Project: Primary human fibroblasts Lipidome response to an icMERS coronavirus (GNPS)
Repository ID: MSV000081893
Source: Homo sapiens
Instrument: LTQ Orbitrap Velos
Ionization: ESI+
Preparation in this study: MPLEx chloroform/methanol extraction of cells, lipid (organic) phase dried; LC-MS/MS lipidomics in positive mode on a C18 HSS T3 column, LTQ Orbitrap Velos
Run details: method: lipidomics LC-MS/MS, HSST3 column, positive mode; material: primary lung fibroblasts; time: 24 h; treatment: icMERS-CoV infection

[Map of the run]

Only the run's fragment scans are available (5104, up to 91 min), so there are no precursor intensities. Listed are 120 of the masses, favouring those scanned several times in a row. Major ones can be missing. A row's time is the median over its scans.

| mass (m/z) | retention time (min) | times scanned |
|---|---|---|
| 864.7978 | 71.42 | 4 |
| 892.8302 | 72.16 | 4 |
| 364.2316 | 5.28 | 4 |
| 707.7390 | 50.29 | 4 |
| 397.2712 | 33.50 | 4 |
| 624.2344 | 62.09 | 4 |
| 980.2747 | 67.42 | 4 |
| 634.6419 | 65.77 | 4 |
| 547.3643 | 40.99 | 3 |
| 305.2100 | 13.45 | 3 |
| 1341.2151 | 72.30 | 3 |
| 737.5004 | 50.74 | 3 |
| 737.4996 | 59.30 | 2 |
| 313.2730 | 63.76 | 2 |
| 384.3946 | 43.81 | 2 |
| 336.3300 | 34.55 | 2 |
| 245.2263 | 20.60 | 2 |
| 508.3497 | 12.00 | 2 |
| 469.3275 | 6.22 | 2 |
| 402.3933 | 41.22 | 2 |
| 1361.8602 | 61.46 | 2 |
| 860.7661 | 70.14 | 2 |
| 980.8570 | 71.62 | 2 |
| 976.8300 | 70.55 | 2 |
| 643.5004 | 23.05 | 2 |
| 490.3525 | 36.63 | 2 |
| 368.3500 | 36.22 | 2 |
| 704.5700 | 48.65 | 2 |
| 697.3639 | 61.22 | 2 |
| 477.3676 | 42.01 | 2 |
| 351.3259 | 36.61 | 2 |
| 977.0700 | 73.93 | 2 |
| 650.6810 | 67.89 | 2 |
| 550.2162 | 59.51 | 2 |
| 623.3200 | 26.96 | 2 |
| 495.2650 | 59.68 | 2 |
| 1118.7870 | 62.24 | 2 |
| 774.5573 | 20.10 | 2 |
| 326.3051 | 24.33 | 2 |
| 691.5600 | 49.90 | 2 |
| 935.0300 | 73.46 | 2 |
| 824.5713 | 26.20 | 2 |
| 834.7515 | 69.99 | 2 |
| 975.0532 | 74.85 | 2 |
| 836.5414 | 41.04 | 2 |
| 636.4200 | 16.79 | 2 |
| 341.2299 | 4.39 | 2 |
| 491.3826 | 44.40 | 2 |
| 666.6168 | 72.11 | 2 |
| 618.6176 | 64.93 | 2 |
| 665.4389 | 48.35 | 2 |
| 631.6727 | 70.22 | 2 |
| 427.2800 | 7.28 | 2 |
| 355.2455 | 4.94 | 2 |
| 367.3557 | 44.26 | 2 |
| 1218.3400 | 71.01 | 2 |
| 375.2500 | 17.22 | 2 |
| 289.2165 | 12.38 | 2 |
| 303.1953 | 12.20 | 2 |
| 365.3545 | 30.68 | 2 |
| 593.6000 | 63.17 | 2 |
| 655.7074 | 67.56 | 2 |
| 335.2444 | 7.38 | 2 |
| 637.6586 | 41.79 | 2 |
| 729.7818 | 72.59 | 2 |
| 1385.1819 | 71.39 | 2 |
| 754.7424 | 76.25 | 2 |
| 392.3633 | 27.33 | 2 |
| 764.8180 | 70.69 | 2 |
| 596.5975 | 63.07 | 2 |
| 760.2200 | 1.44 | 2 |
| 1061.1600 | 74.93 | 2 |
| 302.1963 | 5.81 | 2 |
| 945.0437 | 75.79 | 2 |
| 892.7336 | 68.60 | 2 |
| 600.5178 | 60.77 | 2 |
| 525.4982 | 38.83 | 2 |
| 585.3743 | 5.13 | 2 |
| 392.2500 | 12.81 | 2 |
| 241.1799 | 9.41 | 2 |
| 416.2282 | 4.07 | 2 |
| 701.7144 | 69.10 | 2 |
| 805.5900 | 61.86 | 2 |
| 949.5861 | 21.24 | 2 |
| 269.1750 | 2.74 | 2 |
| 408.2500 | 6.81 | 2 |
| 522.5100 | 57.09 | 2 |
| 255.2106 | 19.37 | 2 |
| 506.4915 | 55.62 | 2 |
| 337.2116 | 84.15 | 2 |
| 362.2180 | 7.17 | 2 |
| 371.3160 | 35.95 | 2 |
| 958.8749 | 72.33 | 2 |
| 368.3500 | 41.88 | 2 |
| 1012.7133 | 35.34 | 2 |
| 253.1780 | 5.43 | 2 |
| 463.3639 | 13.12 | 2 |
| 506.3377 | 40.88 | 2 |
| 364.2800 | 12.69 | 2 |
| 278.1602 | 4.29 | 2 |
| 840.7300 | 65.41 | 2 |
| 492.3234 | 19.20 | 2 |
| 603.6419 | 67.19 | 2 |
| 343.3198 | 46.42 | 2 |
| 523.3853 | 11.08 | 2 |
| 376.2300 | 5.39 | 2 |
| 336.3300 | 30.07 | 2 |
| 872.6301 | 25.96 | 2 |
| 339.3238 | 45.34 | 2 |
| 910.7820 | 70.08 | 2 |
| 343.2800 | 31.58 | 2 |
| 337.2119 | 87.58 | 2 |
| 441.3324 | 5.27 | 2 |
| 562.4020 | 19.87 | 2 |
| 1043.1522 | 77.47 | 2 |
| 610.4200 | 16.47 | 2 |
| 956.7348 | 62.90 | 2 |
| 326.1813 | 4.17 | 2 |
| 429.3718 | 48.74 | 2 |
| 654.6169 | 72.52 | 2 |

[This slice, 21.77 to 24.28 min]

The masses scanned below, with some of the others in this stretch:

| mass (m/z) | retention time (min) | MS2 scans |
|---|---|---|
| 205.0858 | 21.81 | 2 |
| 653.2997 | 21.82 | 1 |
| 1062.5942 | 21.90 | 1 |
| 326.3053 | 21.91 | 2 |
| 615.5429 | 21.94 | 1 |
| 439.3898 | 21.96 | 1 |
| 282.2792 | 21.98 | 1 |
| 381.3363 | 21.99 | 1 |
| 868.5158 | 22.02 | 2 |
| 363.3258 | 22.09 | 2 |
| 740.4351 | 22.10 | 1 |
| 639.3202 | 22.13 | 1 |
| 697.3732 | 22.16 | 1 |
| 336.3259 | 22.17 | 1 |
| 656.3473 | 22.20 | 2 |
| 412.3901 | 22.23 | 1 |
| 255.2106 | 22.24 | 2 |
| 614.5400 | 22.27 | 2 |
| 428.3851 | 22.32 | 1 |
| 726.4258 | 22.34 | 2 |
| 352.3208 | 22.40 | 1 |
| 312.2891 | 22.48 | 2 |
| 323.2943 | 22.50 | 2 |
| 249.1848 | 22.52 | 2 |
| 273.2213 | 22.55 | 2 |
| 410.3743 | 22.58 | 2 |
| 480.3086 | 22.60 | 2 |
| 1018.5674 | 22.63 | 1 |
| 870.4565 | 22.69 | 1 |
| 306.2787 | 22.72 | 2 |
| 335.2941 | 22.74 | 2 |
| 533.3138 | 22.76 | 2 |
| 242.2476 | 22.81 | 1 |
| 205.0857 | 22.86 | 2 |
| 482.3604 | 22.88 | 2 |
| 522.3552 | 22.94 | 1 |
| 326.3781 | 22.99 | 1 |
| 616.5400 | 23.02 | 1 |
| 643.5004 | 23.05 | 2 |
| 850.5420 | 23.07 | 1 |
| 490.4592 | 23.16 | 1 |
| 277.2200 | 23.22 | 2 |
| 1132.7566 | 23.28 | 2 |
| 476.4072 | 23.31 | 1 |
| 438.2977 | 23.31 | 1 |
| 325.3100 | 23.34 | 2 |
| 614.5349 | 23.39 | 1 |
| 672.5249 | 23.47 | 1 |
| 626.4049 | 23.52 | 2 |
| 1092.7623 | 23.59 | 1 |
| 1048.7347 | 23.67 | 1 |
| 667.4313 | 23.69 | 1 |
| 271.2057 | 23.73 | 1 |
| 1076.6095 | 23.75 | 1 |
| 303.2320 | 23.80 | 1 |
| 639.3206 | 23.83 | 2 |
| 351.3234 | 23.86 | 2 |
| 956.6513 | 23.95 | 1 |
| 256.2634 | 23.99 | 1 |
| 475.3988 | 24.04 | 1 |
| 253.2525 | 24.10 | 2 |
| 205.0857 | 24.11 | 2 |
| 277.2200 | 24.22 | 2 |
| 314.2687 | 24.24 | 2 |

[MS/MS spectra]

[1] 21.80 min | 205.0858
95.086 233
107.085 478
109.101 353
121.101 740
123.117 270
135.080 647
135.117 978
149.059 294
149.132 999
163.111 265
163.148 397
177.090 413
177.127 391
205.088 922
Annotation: Ion formula C12H13O3+; adduct and structure open.

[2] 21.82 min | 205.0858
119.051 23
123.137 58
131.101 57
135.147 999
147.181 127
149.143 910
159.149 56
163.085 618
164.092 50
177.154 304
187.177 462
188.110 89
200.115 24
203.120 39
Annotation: Tentative composition C12H13O3+. This scan alone may not settle the call. Some main peaks are unassigned, so the spectrum may be mixed.

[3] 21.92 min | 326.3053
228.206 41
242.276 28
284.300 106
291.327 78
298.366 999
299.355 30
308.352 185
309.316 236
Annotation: Ion formula C20H40NO2+; adduct and structure open. This scan alone may not settle the call. Some main peaks are unassigned, so the spectrum may be mixed.

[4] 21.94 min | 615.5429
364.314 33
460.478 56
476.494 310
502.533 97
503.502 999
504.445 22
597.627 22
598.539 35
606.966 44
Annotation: Candidate ion formulas, none certain: C39H71N2O3+ 0.20.

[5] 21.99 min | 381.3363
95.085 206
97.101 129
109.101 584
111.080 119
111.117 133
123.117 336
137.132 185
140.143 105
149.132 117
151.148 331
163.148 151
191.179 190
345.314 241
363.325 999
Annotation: Ion C24H45O3+, likely [M+H]+ of C24H44O3; structure open. Estimated probability 0.81.
Annotated peaks:
  363.325: C24H43O2+
  345.314: C24H41O+
  191.179: C14H23+
  163.148: C12H19+
  151.148: C11H19+
  149.132: C11H17+
  137.132: C10H17+
  123.117: C9H15+
  111.117: C8H15+
  111.080: C7H11O+
  109.101: C8H13+
  97.101: C7H13+
  95.085: C7H11+

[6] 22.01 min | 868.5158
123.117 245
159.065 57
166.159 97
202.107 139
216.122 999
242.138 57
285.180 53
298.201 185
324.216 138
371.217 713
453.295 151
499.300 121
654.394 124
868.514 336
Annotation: Fragments with one fitting formula: 166.159 C11H20N+, 123.117 C9H15+.

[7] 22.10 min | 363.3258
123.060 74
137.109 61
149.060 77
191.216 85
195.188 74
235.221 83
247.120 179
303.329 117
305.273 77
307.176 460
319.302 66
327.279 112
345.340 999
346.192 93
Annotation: Tentative composition C24H43O2+. This scan alone may not settle the call. Some main peaks are unassigned, so the spectrum may be mixed.

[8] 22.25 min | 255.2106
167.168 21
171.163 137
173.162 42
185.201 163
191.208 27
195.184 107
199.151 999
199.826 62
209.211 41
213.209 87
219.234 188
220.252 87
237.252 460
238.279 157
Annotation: Ion formula C19H27+; adduct and structure open. This scan alone may not settle the call. Some main peaks are unassigned, so the spectrum may be mixed.

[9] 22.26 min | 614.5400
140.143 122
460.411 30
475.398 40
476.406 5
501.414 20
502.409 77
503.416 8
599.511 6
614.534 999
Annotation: Reads as inorganic or metal-containing ion. This scan alone may not settle the call. Estimated probability 0.73.

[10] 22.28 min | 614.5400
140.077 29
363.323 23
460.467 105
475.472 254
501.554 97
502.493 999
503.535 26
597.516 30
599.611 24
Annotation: Reads as inorganic or metal-containing ion. This scan alone may not settle the call. Estimated probability 0.71.

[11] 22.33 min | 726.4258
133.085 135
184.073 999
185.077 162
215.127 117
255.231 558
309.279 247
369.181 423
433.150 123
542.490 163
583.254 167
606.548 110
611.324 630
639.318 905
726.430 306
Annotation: No confident match or formula.

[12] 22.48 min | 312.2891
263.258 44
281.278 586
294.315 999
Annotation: Ion formula C19H38NO2+; adduct and structure open. Some main peaks are unassigned, so the spectrum may be mixed.

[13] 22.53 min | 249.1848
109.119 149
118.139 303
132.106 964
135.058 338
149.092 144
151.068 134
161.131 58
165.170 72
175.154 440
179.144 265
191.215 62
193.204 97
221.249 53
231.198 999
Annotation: Ion formula C16H25O2+; adduct and structure open. This scan alone may not settle the call. Some main peaks are unassigned, so the spectrum may be mixed.

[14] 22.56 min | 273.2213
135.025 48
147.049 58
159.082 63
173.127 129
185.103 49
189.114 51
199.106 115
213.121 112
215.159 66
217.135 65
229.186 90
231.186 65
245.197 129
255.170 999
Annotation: Ion formula C19H29O+; adduct and structure open. This scan alone may not settle the call. Some main peaks are unassigned, so the spectrum may be mixed.

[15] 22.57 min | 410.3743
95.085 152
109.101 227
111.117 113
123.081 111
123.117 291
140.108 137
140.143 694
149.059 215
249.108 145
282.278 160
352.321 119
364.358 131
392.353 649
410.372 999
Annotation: Fragments with one fitting formula: 140.143 C9H18N+, 140.108 C8H14NO+, 123.117 C9H15+, 111.117 C8H15+, 109.101 C8H13+, 95.085 C7H11+.

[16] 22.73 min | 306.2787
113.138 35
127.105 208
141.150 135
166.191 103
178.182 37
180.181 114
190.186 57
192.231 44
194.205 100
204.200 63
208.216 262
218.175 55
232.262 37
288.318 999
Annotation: Tentative composition C20H36NO+. Some main peaks are unassigned, so the spectrum may be mixed.

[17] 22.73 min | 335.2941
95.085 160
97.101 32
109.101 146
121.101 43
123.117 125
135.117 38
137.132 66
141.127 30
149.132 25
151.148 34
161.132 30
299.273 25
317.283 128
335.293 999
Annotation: Ion C22H39O2+, likely [M+H]+ of C22H38O2; structure open. Estimated probability 0.85. Class: Fatty Acyls.
Annotated peaks:
  335.293: precursor
  317.283: C22H37O+
  299.273: C22H35+
  161.132: C12H17+
  151.148: C11H19+
  149.132: C11H17+
  141.127: C9H17O+
  137.132: C10H17+
  135.117: C10H15+
  123.117: C9H15+
  121.101: C9H13+
  109.101: C8H13+
  97.101: C7H13+
  95.085: C7H11+

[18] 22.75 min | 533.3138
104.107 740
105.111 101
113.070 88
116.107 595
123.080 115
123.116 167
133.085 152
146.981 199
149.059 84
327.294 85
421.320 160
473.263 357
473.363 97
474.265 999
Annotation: Fragments with one fitting formula: 123.116 C9H15+, 104.107 C5H14NO+. Commonly read as 104.107 (choline), though other structures fit.

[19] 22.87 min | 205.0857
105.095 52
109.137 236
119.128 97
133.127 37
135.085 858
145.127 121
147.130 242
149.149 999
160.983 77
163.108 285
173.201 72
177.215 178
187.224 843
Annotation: Ion formula C12H13O3+; adduct and structure open. This scan alone may not settle the call. Some main peaks are unassigned, so the spectrum may be mixed.

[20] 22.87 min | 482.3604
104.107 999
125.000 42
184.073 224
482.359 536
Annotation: Probably LPC O-16:0, C24H52NO6P, as [M+H]+. Estimated probability 0.83.
Annotated peaks:
  482.359: precursor
  184.073: C5H15NO4P+
  125.000: C2H6O4P+
  104.107: C5H14NO+

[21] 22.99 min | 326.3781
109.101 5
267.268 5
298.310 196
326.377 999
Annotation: Tentative composition C22H48N+. This scan alone may not settle the call.

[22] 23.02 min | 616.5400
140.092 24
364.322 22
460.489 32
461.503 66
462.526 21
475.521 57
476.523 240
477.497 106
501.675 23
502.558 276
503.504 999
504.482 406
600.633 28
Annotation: Reads as inorganic or metal-containing ion. This scan alone may not settle the call. Estimated probability 0.78.

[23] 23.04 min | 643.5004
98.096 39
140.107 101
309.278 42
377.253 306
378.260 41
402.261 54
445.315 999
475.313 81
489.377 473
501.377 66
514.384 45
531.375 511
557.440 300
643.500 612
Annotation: Candidate ion formulas, none certain: C39H67N2O5+ 0.23.

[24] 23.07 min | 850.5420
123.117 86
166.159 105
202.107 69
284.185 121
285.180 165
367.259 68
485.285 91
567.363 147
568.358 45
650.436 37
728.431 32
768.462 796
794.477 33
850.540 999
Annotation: Fragments with one fitting formula: 166.159 C11H20N+, 123.117 C9H15+.

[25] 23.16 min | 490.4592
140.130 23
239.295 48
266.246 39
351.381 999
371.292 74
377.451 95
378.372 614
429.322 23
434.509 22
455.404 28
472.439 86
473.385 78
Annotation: Tentative composition C28H56N7+. This scan alone may not settle the call.

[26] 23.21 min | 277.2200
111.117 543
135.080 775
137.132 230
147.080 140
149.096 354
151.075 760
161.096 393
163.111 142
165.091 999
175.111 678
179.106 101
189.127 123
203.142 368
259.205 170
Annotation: Not annotated.

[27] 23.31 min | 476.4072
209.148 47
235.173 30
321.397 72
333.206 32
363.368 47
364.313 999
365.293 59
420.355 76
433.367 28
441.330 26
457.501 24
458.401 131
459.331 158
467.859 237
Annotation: Candidate ion formulas, none certain: C30H54NO3+ 0.31.

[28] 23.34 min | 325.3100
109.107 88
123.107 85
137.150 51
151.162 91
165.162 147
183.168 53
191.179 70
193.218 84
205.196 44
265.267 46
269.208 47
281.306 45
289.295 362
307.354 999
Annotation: Ion formula C21H41O2+; adduct and structure open. This scan alone may not settle the call. Some main peaks are unassigned, so the spectrum may be mixed.

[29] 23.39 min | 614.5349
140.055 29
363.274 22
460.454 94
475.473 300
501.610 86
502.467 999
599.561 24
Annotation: Reads as inorganic or metal-containing ion. This scan alone may not settle the call. Estimated probability 0.78.

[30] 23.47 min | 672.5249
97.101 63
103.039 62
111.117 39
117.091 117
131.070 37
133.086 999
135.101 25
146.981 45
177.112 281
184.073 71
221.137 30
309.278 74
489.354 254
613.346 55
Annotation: [M+NH4]+ of C34H70O11; a weak lead is CCCCCCCCCCCCCCOCCOCCOCCOCCOCCOCCOCCOCCOCCOCCO or something close to it. Estimated probability 0.52. Class: Organooxygen compounds.
Candidates for C34H70O11 [M+NH4]+, with the chance of each:
  0.41 CCCCCCCCCCCCCCOCCOCCOCCOCCOCCOCCOCCOCCOCCOCCO
  0.59 none of these
Annotated peaks:
  309.278: C20H37O2+
  177.112: C8H17O4+
  133.086: C6H13O3+
  117.091: C6H13O2+
  103.039: C4H7O3+
  97.101: C7H13+

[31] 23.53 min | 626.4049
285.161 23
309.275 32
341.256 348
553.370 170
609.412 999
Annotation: Ion formula C37H56NO7+; adduct and structure open. This scan alone may not settle the call. Some main peaks are unassigned, so the spectrum may be mixed.

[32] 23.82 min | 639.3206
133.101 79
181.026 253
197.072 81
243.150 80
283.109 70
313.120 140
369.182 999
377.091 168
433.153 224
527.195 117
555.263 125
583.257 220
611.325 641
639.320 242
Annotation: Mass differences fit CO to 611.325, C4H8 to 583.257. Fragments with one fitting formula: 133.101 C10H13+.

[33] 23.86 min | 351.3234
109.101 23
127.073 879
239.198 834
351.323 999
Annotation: Ion C19H39N6+, likely [M+H]+ of C19H38N6; structure open. Estimated probability 0.80.
Candidates for C19H38N6 [M+H]+, with the chance of each:
  0.18 CC(C)(C)CC(C)(C)Nc1nc(N)nc(NC(C)(C)CC(C)(C)C)n1 (in silico)
  0.82 none of these
Annotated peaks:
  351.323: precursor
  239.198: C11H23N6+

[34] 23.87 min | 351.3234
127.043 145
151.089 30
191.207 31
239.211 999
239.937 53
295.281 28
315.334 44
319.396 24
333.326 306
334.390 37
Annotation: Ion C19H39N6+, likely [M+H]+ of C19H38N6; structure open. This scan alone may not settle the call. Estimated probability 0.74.
Candidates for C19H38N6 [M+H]+, with the chance of each:
  0.13 CC(C)(C)CC(C)(C)Nc1nc(N)nc(NC(C)(C)CC(C)(C)C)n1 (in silico)
  0.87 none of these

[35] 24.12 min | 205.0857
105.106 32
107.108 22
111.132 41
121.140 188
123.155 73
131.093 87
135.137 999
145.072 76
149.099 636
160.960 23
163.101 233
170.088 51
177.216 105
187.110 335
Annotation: Ion formula C12H13O3+; adduct and structure open. This scan alone may not settle the call. Some main peaks are unassigned, so the spectrum may be mixed.

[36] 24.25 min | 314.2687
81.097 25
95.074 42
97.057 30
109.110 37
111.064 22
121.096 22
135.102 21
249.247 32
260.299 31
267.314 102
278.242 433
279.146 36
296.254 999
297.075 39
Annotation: Tentative composition C18H36NO3+.

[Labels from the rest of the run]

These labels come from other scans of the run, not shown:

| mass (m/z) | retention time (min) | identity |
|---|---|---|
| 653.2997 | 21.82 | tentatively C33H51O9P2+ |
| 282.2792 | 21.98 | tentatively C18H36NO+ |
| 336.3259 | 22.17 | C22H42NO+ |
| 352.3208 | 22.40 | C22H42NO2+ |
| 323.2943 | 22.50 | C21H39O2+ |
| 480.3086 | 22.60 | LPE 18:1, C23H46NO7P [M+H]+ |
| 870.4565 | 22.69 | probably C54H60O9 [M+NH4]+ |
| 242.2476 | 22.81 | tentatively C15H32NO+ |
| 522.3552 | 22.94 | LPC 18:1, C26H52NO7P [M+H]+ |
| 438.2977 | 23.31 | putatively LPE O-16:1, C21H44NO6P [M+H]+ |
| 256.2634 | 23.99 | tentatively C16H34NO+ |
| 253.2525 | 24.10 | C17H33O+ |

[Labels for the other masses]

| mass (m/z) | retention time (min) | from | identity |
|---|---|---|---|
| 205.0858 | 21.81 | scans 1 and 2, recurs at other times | probably C12H13O3+ (perhaps background, or a peak's tail) |
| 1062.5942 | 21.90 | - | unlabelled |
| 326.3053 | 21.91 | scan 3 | probably C20H40NO2+ (the spectrum may be mixed) |
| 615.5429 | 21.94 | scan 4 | unlabelled |
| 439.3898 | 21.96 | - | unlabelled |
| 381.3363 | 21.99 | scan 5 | probably C24H44O3 [M+H]+ |
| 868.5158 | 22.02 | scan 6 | unlabelled |
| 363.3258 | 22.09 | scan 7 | tentatively C24H43O2+ (the spectrum may be mixed) |
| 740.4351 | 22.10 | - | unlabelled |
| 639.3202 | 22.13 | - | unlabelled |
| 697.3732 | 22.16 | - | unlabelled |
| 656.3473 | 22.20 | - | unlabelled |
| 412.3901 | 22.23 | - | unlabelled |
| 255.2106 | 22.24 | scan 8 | probably C19H27+ (the spectrum may be mixed) |
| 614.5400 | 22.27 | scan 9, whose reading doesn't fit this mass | unlabelled |
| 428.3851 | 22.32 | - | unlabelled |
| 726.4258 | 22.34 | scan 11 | unlabelled |
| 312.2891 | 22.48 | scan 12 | probably C19H38NO2+ (the spectrum may be mixed) |
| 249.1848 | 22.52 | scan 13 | probably C16H25O2+ (the spectrum may be mixed) |
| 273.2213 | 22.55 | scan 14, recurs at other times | probably C19H29O+ (the spectrum may be mixed) (perhaps background, or a peak's tail) |
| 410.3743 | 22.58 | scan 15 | unlabelled |
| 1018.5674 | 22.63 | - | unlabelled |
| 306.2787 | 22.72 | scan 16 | tentatively C20H36NO+ (the spectrum may be mixed) |
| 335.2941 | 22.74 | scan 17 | probably C22H38O2 [M+H]+ |
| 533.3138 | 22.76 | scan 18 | unlabelled |
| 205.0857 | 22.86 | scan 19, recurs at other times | probably C12H13O3+ (the spectrum may be mixed) (perhaps background, or a peak's tail) |
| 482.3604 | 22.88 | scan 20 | likely LPC O-16:0, C24H52NO6P [M+H]+ |
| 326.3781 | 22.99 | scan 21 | tentatively C22H48N+ |
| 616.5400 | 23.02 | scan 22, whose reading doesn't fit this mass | unlabelled |
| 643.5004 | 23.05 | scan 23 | unlabelled |
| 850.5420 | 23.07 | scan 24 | unlabelled |
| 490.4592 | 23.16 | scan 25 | tentatively C28H56N7+ |
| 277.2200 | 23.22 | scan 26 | unlabelled |
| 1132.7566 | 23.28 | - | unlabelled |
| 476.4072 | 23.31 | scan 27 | unlabelled |
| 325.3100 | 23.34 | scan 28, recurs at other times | probably C21H41O2+ (the spectrum may be mixed) (perhaps background, or a peak's tail) |
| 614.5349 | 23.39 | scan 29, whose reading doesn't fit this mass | unlabelled |
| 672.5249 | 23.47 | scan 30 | tentatively CCCCCCCCCCCCCCOCCOCCOCCOCCOCCOCCOCCOCCOCCOCCO or an isomer, C34H70O11 [M+NH4]+, usually a lab contaminant |
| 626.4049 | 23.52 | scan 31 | probably C37H56NO7+ (the spectrum may be mixed) |
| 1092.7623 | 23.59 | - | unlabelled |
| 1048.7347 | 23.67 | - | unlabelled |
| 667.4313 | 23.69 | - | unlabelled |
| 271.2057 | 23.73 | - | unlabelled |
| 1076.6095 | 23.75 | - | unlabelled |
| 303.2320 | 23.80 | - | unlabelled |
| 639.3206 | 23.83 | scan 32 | unlabelled |
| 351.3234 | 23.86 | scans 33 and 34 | probably C19H38N6 [M+H]+ |
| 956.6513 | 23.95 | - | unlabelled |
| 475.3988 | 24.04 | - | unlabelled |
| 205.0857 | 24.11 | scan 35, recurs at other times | probably C12H13O3+ (the spectrum may be mixed) (perhaps background, or a peak's tail) |
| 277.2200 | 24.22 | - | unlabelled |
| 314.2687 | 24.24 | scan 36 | tentatively C18H36NO3+ |